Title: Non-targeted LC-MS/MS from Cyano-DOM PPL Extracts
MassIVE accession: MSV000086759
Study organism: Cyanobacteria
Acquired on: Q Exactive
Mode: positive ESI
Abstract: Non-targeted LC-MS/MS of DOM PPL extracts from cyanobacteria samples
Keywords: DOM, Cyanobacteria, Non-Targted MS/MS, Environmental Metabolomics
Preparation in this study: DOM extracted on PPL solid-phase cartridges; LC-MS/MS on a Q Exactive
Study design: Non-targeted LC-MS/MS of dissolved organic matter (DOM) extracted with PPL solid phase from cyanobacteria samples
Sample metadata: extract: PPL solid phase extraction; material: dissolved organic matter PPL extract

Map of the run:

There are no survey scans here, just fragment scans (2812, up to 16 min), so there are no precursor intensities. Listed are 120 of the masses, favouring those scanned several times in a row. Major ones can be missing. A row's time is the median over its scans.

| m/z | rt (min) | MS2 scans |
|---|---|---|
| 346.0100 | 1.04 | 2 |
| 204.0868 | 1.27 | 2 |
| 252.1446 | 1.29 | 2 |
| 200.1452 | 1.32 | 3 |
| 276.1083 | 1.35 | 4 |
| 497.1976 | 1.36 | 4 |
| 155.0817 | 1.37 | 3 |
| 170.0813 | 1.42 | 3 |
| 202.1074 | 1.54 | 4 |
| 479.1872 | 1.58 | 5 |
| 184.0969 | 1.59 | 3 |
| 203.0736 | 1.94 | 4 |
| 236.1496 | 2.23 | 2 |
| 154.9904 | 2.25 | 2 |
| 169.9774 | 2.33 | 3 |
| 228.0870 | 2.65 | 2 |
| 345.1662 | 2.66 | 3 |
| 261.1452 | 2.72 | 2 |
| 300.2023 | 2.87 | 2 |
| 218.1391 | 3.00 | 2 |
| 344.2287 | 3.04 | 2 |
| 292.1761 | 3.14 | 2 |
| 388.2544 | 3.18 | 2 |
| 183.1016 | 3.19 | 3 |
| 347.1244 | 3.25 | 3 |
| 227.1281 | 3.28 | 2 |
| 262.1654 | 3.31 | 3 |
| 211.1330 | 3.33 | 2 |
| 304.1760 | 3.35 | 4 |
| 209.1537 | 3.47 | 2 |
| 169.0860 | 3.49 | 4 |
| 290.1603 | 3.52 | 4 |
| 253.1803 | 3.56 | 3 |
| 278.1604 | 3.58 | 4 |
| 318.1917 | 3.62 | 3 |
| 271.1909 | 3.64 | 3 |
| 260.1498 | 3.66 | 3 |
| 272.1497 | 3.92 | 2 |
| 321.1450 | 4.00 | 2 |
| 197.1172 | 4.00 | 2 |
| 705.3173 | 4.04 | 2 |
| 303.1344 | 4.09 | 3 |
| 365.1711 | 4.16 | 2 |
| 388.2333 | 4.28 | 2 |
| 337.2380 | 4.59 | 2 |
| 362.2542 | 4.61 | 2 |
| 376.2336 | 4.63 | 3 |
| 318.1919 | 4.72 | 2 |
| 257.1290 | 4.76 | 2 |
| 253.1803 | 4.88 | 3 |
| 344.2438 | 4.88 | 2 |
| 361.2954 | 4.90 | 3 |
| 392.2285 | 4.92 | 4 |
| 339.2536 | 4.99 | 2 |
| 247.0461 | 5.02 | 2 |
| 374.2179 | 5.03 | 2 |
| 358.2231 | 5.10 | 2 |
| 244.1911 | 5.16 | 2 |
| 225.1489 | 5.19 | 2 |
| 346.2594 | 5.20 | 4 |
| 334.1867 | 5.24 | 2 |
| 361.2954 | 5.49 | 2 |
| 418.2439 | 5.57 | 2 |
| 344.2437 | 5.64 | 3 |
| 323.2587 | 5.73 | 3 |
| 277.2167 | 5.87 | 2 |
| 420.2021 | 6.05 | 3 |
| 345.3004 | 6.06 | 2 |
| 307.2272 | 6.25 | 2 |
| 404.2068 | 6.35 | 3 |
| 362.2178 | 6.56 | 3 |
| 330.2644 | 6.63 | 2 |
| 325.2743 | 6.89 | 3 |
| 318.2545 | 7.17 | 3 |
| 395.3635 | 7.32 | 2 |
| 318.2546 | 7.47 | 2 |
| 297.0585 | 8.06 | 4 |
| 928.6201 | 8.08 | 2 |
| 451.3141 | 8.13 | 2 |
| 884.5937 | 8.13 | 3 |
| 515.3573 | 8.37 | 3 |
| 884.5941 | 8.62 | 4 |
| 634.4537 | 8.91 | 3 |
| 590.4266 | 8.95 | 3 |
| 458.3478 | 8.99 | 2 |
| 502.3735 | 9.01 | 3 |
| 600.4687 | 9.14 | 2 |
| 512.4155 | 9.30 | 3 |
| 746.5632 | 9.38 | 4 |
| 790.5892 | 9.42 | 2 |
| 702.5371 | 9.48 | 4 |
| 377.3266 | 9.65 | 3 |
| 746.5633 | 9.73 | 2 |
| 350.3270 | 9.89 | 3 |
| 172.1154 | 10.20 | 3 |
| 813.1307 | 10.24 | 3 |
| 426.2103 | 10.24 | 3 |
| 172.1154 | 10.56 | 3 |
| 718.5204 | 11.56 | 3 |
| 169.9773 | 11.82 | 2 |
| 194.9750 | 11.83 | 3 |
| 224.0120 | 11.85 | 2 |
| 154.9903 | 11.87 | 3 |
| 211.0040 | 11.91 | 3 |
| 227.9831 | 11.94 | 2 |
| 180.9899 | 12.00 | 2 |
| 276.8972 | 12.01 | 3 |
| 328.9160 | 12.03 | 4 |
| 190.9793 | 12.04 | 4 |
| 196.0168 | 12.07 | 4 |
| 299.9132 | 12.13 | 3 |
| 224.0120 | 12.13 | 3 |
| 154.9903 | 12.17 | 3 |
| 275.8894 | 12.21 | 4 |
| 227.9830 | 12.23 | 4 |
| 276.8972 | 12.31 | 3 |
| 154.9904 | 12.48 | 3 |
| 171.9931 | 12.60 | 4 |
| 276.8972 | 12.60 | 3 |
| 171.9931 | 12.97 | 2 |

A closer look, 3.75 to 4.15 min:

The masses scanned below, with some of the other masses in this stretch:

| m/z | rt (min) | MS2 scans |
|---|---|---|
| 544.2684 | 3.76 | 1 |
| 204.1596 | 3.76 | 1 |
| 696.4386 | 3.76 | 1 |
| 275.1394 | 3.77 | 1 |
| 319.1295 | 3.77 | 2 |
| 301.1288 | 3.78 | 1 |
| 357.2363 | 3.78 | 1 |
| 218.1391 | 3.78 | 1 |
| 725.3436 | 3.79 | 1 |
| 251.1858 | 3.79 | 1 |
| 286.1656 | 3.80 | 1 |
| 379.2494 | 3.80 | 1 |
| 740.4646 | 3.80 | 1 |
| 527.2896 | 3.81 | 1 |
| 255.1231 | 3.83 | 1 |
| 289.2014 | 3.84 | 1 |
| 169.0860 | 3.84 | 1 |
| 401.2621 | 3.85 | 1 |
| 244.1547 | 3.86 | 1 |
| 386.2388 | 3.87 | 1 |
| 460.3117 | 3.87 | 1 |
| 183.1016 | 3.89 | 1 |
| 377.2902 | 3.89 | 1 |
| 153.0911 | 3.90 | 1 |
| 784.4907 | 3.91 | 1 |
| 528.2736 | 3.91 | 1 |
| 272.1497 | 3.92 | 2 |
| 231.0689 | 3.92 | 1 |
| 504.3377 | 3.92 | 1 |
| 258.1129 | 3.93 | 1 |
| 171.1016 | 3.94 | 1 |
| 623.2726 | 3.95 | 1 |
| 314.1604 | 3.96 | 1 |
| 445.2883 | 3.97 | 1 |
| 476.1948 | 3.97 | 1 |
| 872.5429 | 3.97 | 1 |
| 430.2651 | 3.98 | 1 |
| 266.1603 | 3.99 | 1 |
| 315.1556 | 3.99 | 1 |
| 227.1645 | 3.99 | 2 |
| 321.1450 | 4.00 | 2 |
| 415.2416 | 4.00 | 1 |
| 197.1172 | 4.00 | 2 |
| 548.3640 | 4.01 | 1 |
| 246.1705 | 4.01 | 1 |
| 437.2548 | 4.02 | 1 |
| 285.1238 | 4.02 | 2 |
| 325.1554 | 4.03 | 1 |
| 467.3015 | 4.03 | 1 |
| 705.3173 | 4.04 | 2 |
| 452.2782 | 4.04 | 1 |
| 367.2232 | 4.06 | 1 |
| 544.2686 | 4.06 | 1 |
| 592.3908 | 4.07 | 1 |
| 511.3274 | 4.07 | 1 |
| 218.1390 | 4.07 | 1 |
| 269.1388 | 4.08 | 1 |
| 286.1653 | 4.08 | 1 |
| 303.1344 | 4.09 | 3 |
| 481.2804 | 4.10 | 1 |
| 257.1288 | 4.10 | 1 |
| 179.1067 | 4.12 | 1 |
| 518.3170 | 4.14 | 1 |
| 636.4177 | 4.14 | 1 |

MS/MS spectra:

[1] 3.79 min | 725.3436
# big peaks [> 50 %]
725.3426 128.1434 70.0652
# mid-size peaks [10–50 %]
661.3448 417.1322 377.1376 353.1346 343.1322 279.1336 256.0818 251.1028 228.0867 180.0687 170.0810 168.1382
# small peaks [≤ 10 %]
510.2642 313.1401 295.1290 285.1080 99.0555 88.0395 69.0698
Best ion formula, uncertain: C34H53N4O11S+.
Annotated peaks:
  725.3426 C34H53N4O11S+ (precursor)
  417.1322 C17H25N2O8S+
  313.1401 C14H21N2O6+
  295.1290 C14H19N2O5+
  285.1080 C12H17N2O6+
  279.1336 C14H19N2O4+
  256.0818 C11H14NO6+
  251.1028 C12H15N2O4+
  228.0867 C10H14NO5+
  180.0687 C6H14NO3S+
  170.0810 C8H12NO3+
  168.1382 C10H18NO+
  128.1434 C8H18N+
  99.0555 C4H7N2O+
  88.0395 C3H6NO2+
  70.0652 C4H8N+
  69.0698 C5H9+

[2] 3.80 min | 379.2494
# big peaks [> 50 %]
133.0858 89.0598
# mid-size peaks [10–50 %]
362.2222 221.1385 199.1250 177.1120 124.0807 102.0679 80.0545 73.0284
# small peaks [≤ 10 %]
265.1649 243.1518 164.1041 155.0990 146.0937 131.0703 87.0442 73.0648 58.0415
Best ion formula, uncertain: C22H35O5+.
Annotated peaks:
  87.0442 C4H7O2+
  73.0284 C3H5O2+

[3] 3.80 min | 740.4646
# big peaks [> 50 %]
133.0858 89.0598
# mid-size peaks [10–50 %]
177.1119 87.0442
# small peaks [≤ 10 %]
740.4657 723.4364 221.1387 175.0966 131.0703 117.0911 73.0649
[M+NH4]+ of C32H66O17, probably HO-PEG16-OH, OCCOCCOCCOCCOCCOCCOCCOCCOCCOCCOCCOCCOCCOCCOCCOCCO. Class: Organooxygen compounds.
Possible structures for C32H66O17 [M+NH4]+ (probability):
  84% HO-PEG16-OH, OCCOCCOCCOCCOCCOCCOCCOCCOCCOCCOCCOCCOCCOCCOCCOCCO
  16% something else
Annotated peaks:
  740.4657 C32H70NO17+ (precursor)
  723.4364 C32H67O17+
  177.1119 C8H17O4+ (piece *CCOCCOCCOCCO)
  133.0858 C6H13O3+ (piece *CCOCCOCCO)
  131.0703 C6H11O3+
  89.0598 C4H9O2+ (piece *CCOCCO)
  87.0442 C4H7O2+

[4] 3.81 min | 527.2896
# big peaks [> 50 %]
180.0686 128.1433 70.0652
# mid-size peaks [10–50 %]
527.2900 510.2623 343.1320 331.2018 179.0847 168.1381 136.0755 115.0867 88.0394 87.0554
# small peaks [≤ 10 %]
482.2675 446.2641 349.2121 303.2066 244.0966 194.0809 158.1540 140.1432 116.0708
Best ion formula, uncertain: C25H43N4O6S+.
Annotated peaks:
  527.2900 C25H43N4O6S+ (precursor)
  510.2623 C25H40N3O6S+
  482.2675 C24H40N3O5S+
  446.2641 C24H36N3O5+
  349.2121 C19H29N2O4+
  343.1320 C15H23N2O5S+
  331.2018 C19H27N2O3+
  303.2066 C18H27N2O2+
  194.0809 C10H12NO3+
  180.0686 C6H14NO3S+
  179.0847 C6H15N2O2S+
  168.1381 C10H18NO+
  158.1540 C9H20NO+
  140.1432 C9H18N+
  136.0755 C8H10NO+
  128.1433 C8H18N+
  116.0708 C5H10NO2+
  115.0867 C5H11N2O+
  88.0394 C3H6NO2+
  87.0554 C3H7N2O+
  70.0652 C4H8N+

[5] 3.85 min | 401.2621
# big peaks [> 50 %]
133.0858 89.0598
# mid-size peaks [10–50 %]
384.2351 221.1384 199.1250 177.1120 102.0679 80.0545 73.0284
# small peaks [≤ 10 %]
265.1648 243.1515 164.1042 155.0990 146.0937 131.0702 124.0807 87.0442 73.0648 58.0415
Losses from the precursor: NH3 to 384.2351. Small ions: 89.0598 C4H9O2+, 87.0442 C4H7O2+, 73.0284 C3H5O2+. Commonly read as 89.0598 (polyethylene glycol unit), though other structures fit. No confident formula. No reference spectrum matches.

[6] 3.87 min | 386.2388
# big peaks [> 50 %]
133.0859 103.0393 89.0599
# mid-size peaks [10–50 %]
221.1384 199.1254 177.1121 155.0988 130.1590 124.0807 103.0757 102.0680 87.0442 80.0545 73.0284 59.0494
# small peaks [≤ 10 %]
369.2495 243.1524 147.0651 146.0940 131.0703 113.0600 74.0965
C16H36NO9+; most likely C16H32O9 as [M+NH4]+. No structure assigned.
Possible structures for C16H32O9 [M+NH4]+ (probability):
  10% CCOC(=O)COCCOCCOCCOCCOCCOCCO
  90% something else
Annotated peaks:
  221.1384 C10H21O5+
  177.1121 C8H17O4+
  147.0651 C6H11O4+
  133.0859 C6H13O3+
  131.0703 C6H11O3+
  113.0600 C6H9O2+
  103.0757 C5H11O2+
  103.0393 C4H7O3+
  89.0599 C4H9O2+
  87.0442 C4H7O2+
  73.0284 C3H5O2+
  59.0494 C3H7O+

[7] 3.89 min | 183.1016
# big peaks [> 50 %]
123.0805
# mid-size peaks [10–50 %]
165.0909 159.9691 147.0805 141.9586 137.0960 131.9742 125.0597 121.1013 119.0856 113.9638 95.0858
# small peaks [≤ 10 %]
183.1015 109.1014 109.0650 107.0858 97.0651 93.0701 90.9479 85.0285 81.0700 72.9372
C10H15O3+; most likely C10H14O3 as [M+H]+. No structure assigned.
Annotated peaks:
  183.1015 C10H15O3+ (precursor)
  165.0909 C10H13O2+
  147.0805 C10H11O+
  137.0960 C9H13O+
  125.0597 C7H9O2+
  123.0805 C8H11O+
  121.1013 C9H13+
  119.0856 C9H11+
  109.1014 C8H13+
  109.0650 C7H9O+
  107.0858 C8H11+
  95.0858 C7H11+
  93.0701 C7H9+
  85.0285 C4H5O2+
  81.0700 C6H9+

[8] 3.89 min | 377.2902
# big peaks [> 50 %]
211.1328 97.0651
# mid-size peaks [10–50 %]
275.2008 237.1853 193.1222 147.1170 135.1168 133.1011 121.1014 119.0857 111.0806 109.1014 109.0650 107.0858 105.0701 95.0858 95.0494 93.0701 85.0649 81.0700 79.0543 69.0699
Best ion formula, uncertain: C20H41O6+.
Annotated peaks:
  275.2008 C18H27O2+
  193.1222 C12H17O2+
  147.1170 C11H15+
  135.1168 C10H15+
  133.1011 C10H13+
  121.1014 C9H13+
  119.0857 C9H11+
  111.0806 C7H11O+
  109.1014 C8H13+
  109.0650 C7H9O+
  107.0858 C8H11+
  105.0701 C8H9+
  97.0651 C6H9O+
  95.0858 C7H11+
  95.0494 C6H7O+
  93.0701 C7H9+
  85.0649 C5H9O+
  81.0700 C6H9+
  79.0543 C6H7+
  69.0699 C5H9+

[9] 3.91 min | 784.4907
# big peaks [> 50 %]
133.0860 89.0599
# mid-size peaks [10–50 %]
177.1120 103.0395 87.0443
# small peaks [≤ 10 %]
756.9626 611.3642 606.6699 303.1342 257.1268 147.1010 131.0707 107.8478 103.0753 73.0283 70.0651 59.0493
[M+NH4]+ of C34H70O18, probably HO-PEG17-OH, OCCOCCOCCOCCOCCOCCOCCOCCOCCOCCOCCOCCOCCOCCOCCOCCOCCO. Class: Organooxygen compounds.
Possible structures for C34H70O18 [M+NH4]+ (probability):
  84% HO-PEG17-OH, OCCOCCOCCOCCOCCOCCOCCOCCOCCOCCOCCOCCOCCOCCOCCOCCOCCO
  16% something else
Annotated peaks:
  177.1120 C8H17O4+ (piece *CCOCCOCCOCCO)
  147.1010 C7H15O3+
  133.0860 C6H13O3+ (piece *CCOCCOCCO)
  131.0707 C6H11O3+
  103.0753 C5H11O2+
  103.0395 C4H7O3+
  89.0599 C4H9O2+ (piece *CCOCCO)
  87.0443 C4H7O2+
  73.0283 C3H5O2+
  59.0493 C3H7O+

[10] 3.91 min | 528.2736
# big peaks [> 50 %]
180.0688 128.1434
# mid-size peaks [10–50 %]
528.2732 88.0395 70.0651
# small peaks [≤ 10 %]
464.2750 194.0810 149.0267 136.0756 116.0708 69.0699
Best ion formula, uncertain: C25H42N3O7S+.
Annotated peaks:
  528.2732 C25H42N3O7S+ (precursor)
  194.0810 C10H12NO3+
  180.0688 C6H14NO3S+
  136.0756 C8H10NO+
  128.1434 C8H18N+
  116.0708 C5H10NO2+
  88.0395 C3H6NO2+
  70.0651 C4H8N+

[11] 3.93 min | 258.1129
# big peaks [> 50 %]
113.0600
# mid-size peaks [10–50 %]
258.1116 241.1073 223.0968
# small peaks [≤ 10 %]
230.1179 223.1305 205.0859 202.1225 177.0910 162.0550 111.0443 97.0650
Best ion formula, uncertain: C15H16NO3+. Another ion of the same compound would help confirm this.
Annotated peaks:
  258.1116 C15H16NO3+ (precursor)
  230.1179 C14H16NO2+
  205.0859 C12H13O3+
  177.0910 C11H13O2+
  162.0550 C9H8NO2+
  113.0600 C6H9O2+

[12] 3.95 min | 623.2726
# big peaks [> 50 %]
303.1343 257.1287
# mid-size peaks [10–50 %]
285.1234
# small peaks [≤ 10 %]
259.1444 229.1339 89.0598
Ranked ion formulas (unconfirmed): C35H38F3N2O5+, score 0.44. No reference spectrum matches.

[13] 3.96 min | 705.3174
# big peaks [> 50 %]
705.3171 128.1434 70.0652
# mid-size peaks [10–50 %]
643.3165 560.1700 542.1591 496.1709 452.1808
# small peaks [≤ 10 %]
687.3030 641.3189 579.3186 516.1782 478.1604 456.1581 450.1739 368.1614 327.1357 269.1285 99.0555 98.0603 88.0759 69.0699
Small ions: 128.1434 C8H18N+, 99.0555 C4H7N2O+, 98.0603 C5H8NO+, 88.0759 C4H10NO+, 70.0652 C4H8N+, 69.0699 C5H9+. Commonly read as 70.0652 (proline immonium), though other structures fit. No confident formula. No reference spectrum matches.

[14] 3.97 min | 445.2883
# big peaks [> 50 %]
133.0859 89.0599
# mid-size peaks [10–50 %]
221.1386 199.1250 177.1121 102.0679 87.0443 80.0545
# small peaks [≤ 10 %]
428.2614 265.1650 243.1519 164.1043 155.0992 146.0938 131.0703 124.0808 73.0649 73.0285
Small ions: 89.0599 C4H9O2+, 87.0443 C4H7O2+, 73.0285 C3H5O2+. Commonly read as 89.0599 (polyethylene glycol unit), though other structures fit. No confident formula. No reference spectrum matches.

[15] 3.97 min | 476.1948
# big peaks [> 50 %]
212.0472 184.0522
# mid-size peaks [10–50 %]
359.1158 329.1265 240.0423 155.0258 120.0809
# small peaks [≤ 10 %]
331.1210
Small ions: 120.0809 C8H10N+. Commonly read as 120.0809 (phenylalanine immonium), though other structures fit. Ranked ion formulas (unconfirmed): C23H31N3O6P+, score 0.27. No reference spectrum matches.

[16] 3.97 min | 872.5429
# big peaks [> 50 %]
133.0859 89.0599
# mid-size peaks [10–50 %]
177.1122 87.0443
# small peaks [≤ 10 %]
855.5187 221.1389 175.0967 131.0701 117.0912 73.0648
[M+NH4]+ of C38H78O20, probably OCCOCCOCCOCCOCCOCCOCCOCCOCCOCCOCCOCCOCCOCCOCCOCCOCCOCCOCCO. Class: Organooxygen compounds.
Possible structures for C38H78O20 [M+NH4]+ (probability):
  73% OCCOCCOCCOCCOCCOCCOCCOCCOCCOCCOCCOCCOCCOCCOCCOCCOCCOCCOCCO
  27% something else
Annotated peaks:
  177.1122 C8H17O4+ (piece *CCOCCOCCOCCO)
  133.0859 C6H13O3+ (piece *CCOCCOCCO)
  131.0701 C6H11O3+
  89.0599 C4H9O2+ (piece *CCOCCO)
  87.0443 C4H7O2+

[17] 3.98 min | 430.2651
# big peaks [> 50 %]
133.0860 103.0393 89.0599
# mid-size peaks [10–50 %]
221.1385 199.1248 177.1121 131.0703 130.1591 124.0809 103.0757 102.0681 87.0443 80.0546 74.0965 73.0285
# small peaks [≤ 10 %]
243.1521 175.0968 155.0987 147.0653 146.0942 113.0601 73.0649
Best ion formula, uncertain: C18H40NO10+.
Annotated peaks:
  221.1385 C10H21O5+
  177.1121 C8H17O4+
  175.0968 C8H15O4+
  147.0653 C6H11O4+
  133.0860 C6H13O3+
  131.0703 C6H11O3+
  113.0601 C6H9O2+
  103.0757 C5H11O2+
  103.0393 C4H7O3+
  89.0599 C4H9O2+
  87.0443 C4H7O2+
  73.0649 C4H9O+
  73.0285 C3H5O2+

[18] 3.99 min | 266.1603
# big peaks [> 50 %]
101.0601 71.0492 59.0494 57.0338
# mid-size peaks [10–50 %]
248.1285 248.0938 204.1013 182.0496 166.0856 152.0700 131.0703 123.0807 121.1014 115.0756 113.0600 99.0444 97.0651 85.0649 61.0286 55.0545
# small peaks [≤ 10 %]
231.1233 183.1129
C11H24NO6+; most likely C11H20O6 as [M+NH4]+. No structure assigned.
Annotated peaks:
  231.1233 C11H19O5+
  166.0856 C9H12NO2+
  152.0700 C8H10NO2+
  131.0703 C6H11O3+
  123.0807 C8H11O+
  121.1014 C9H13+
  115.0756 C6H11O2+
  113.0600 C6H9O2+
  101.0601 C5H9O2+
  99.0444 C5H7O2+
  97.0651 C6H9O+
  85.0649 C5H9O+
  71.0492 C4H7O+
  61.0286 C2H5O2+
  59.0494 C3H7O+
  57.0338 C3H5O+
  55.0545 C4H7+

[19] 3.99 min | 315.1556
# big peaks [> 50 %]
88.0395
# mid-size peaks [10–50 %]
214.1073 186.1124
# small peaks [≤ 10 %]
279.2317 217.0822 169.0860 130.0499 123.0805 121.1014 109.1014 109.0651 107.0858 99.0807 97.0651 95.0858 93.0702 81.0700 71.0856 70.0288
C14H23N2O6+; most likely C14H22N2O6 as [M+H]+. No structure assigned. Class: Carboxylic acids and derivatives.
Annotated peaks:
  217.0822 C8H13N2O5+
  214.1073 C10H16NO4+
  186.1124 C9H16NO3+
  99.0807 C6H11O+
  88.0395 C3H6NO2+
  70.0288 C3H4NO+

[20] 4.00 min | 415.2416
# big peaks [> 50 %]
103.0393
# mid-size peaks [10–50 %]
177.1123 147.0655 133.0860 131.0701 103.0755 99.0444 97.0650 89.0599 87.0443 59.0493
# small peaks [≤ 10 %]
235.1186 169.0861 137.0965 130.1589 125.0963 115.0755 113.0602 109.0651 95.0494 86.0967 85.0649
Small ions: 137.0965 C9H13O+, 133.0860 C6H13O3+, 130.1589 C8H20N+, 125.0963 C8H13O+, 115.0755 C6H11O2+, 113.0602 C6H9O2+, 109.0651 C7H9O+, 103.0755 C5H11O2+, 103.0393 C4H7O3+, 99.0444 C5H7O2+, 97.0650 C6H9O+, 95.0494 C6H7O+, 89.0599 C4H9O2+, 87.0443 C4H7O2+, 86.0967 C5H12N+, 59.0493 C3H7O+. Commonly read as 133.0860 (polyethylene glycol unit), 89.0599 (polyethylene glycol unit), though other structures fit. No confident formula. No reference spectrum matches.

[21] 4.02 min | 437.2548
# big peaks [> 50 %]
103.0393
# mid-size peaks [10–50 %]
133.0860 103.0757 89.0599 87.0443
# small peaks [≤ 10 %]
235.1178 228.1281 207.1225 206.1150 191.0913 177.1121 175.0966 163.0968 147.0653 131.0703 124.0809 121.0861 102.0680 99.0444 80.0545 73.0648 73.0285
Ranked ion formulas (unconfirmed): C24H37O7+, score 0.73. If C24H37O7+: peaks explained: 235.1178 C10H19O6+, 191.0913 C8H15O5+, 147.0653 C6H11O4+, 131.0703 C6H11O3+, 103.0757 C5H11O2+, 103.0393 C4H7O3+, 99.0444 C5H7O2+, 87.0443 C4H7O2+. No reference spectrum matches.

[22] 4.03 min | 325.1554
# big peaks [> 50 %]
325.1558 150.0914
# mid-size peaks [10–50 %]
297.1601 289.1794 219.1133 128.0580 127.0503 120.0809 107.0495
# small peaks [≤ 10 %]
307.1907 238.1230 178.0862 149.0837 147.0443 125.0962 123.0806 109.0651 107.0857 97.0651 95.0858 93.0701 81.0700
[M+H]+ of C19H20N2O3; probably Cyclo(Phenylalanyl-N-methyltyrosyl), CN1C(=O)C(Cc2ccccc2)NC(=O)C1Cc1ccc(O)cc1 or a near isomer. Class: Carboxylic acids and derivatives.
Annotated peaks:
  325.1558 C19H21N2O3+ (precursor)
  297.1601 C18H21N2O2+
  238.1230 C16H16NO+
  219.1133 C12H15N2O2+
  178.0862 C10H12NO2+
  150.0914 C9H12NO+
  147.0443 C9H7O2+
  127.0503 C5H7N2O2+
  125.0962 C8H13O+
  123.0806 C8H11O+
  120.0809 C8H10N+
  109.0651 C7H9O+
  107.0857 C8H11+
  107.0495 C7H7O+
  97.0651 C6H9O+
  95.0858 C7H11+
  93.0701 C7H9+
  81.0700 C6H9+

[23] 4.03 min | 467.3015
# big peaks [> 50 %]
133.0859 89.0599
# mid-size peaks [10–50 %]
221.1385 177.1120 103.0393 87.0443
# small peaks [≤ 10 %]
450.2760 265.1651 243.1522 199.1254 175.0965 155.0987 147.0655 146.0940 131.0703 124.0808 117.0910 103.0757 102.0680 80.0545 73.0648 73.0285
Ranked ion formulas (unconfirmed): C26H43O7+, score 0.80. If C26H43O7+: fragments: 175.0965 C8H15O4+, 131.0703 C6H11O3+, 103.0757 C5H11O2+, 103.0393 C4H7O3+, 87.0443 C4H7O2+, 73.0285 C3H5O2+. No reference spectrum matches.

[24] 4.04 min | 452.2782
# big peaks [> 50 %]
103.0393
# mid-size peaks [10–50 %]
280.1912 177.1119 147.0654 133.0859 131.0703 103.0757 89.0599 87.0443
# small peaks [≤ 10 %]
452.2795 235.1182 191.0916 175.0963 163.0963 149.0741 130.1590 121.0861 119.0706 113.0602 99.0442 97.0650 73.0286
Small ions: 131.0703 C6H11O3+, 103.0757 C5H11O2+, 103.0393 C4H7O3+, 99.0442 C5H7O2+, 89.0599 C4H9O2+, 87.0443 C4H7O2+, 73.0286 C3H5O2+. Commonly read as 89.0599 (polyethylene glycol unit), though other structures fit. No confident formula. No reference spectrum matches.

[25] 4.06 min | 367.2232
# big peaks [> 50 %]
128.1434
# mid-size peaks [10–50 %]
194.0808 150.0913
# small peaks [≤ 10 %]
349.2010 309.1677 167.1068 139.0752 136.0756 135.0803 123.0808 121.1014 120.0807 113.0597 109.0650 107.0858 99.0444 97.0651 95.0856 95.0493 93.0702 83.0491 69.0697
C19H31N2O5+; most likely C19H30N2O5 as [M+H]+. No structure assigned.
Possible structures for C19H30N2O5 [M+H]+ (probability):
  12% CCCCCCCC(N)C(O)C(=O)NC(Cc1ccc(O)cc1)C(=O)O (in silico)
  88% something else
Annotated peaks:
  194.0808 C10H12NO3+
  167.1068 C10H15O2+
  150.0913 C9H12NO+
  139.0752 C8H11O2+
  136.0756 C8H10NO+
  128.1434 C8H18N+
  123.0808 C8H11O+
  121.1014 C9H13+
  120.0807 C8H10N+
  113.0597 C6H9O2+
  109.0650 C7H9O+
  107.0858 C8H11+
  99.0444 C5H7O2+
  97.0651 C6H9O+
  95.0493 C6H7O+
  93.0702 C7H9+
  69.0697 C5H9+

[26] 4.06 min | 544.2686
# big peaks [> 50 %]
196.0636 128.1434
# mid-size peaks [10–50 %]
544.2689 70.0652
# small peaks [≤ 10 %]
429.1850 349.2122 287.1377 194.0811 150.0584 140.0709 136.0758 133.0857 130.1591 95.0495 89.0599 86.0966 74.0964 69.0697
C25H42N3O8S+; most likely C25H41N3O8S as [M+H]+. No structure assigned.
Possible structures for C25H41N3O8S [M+H]+ (probability):
  19% CCCCCCCC(N)C(O)C(=O)NC(Cc1ccc(O)cc1)C(=O)N(C)C(CCS(C)(=O)=O)C(=O)O (in silico)
  81% something else
Annotated peaks:
  544.2689 C25H42N3O8S+ (precursor)
  196.0636 C6H14NO4S+
  194.0811 C10H12NO3+
  150.0584 C5H12NO2S+
  136.0758 C8H10NO+
  130.1591 C8H20N+
  128.1434 C8H18N+
  70.0652 C4H8N+
  69.0697 C5H9+

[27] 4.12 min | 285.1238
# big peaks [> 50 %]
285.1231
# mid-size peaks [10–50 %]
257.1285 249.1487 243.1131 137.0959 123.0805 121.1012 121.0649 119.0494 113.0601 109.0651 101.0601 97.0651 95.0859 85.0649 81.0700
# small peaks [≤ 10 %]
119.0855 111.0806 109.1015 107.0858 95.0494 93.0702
Ion formula C16H17N2O3+; adduct and structure open. This scan alone may not settle the call.
Annotated peaks:
  285.1231 C16H17N2O3+ (precursor)
  257.1285 C15H17N2O2+
  243.1131 C14H15N2O2+
  137.0959 C9H13O+
  123.0805 C8H11O+
  121.1012 C9H13+
  121.0649 C8H9O+
  119.0855 C9H11+
  119.0494 C8H7O+
  113.0601 C6H9O2+
  111.0806 C7H11O+
  109.1015 C8H13+
  109.0651 C7H9O+
  107.0858 C8H11+
  101.0601 C5H9O2+
  97.0651 C6H9O+
  95.0859 C7H11+
  95.0494 C6H7O+
  93.0702 C7H9+
  85.0649 C5H9O+
  81.0700 C6H9+

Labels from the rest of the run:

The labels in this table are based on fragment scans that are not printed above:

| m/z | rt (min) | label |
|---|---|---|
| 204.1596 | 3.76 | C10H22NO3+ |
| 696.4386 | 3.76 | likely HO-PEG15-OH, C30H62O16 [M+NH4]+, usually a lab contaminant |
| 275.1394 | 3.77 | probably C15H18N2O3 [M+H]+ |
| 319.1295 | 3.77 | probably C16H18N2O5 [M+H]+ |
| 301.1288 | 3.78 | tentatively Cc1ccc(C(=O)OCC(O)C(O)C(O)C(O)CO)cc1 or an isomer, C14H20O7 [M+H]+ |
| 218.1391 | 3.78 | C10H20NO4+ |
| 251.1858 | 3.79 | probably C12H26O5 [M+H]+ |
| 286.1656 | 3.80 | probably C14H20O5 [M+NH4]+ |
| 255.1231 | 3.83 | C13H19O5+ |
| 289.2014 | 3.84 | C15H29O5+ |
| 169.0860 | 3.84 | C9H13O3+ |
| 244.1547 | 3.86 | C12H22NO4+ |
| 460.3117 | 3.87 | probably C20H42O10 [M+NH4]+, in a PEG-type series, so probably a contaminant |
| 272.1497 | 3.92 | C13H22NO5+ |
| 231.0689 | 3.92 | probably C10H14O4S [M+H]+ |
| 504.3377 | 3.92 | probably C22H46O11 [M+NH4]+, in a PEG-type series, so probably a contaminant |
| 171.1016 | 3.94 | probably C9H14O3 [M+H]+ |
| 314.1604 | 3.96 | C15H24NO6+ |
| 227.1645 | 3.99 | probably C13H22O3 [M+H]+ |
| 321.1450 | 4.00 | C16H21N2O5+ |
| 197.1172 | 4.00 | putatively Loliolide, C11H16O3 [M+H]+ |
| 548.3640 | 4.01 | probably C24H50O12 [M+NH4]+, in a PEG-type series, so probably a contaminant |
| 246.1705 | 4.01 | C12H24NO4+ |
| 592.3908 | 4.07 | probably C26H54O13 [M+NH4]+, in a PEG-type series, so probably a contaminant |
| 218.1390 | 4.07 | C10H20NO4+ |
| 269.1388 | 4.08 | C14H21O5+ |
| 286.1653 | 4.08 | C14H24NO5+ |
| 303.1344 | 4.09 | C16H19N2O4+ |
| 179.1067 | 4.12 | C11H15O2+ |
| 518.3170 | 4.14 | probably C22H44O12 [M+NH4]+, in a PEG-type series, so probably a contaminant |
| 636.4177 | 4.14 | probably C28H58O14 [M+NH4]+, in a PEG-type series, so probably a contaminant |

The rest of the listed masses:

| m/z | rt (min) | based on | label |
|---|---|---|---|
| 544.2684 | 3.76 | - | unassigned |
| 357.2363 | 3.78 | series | probably an ethoxylated polymer, in a series with steps of C2H4O |
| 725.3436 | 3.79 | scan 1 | tentatively C34H53N4O11S+ |
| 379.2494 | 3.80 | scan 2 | tentatively C22H35O5+, in a PEG-type series, so probably a contaminant |
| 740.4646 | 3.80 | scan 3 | likely HO-PEG16-OH, C32H66O17 [M+NH4]+, usually a lab contaminant |
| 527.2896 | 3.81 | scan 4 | tentatively C25H43N4O6S+ |
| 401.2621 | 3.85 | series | probably an ethoxylated polymer, in a series with steps of C2H4O |
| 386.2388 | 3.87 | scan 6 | probably C16H32O9 [M+NH4]+, in a PEG-type series, so probably a contaminant |
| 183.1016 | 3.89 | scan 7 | probably C10H14O3 [M+H]+ |
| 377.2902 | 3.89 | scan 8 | tentatively C20H41O6+ |
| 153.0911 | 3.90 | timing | probably [M+H-H2O]+ of the molecule that gives 171.1016 (C9H14O3) |
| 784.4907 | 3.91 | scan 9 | likely HO-PEG17-OH, C34H70O18 [M+NH4]+, usually a lab contaminant |
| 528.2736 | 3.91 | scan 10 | tentatively C25H42N3O7S+ |
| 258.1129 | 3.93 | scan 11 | tentatively C15H16NO3+ |
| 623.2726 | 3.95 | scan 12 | unassigned |
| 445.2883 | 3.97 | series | probably an ethoxylated polymer, in a series with steps of C2H4O |
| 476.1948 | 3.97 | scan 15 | unassigned |
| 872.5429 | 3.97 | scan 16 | likely OCCOCCOCCOCCOCCOCCOCCOCCOCCOCCOCCOCCOCCOCCOCCOCCOCCOCCOCCO, C38H78O20 [M+NH4]+, usually a lab contaminant |
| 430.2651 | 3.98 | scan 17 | tentatively C18H40NO10+, in a PEG-type series, so probably a contaminant |
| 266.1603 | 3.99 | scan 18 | probably C11H20O6 [M+NH4]+ |
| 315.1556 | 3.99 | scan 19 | probably C14H22N2O6 [M+H]+ |
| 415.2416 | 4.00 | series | probably an ethoxylated polymer, in a series with steps of C2H4O |
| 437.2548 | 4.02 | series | probably an ethoxylated polymer, in a series with steps of C2H4O |
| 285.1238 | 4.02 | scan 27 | probably C16H17N2O3+ |
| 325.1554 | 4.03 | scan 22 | likely Cyclo(Phenylalanyl-N-methyltyrosyl) or an isomer, C19H20N2O3 [M+H]+ |
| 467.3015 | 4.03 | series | probably an ethoxylated polymer, in a series with steps of C2H4O |
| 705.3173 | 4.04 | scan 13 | unassigned |
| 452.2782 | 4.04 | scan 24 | unassigned |
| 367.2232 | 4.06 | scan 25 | probably C19H30N2O5 [M+H]+ |
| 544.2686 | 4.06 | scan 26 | probably C25H41N3O8S [M+H]+ |
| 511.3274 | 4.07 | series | probably an ethoxylated polymer, in a series with steps of C2H4O |
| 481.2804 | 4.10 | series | probably an ethoxylated polymer, in a series with steps of C2H4O |
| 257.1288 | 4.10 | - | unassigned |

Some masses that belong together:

- At 3.94 min, 2 masses probably come from one molecule, C9H14O3: 171.1016 [M+H]+ and 153.0911 [M+H-H2O]+.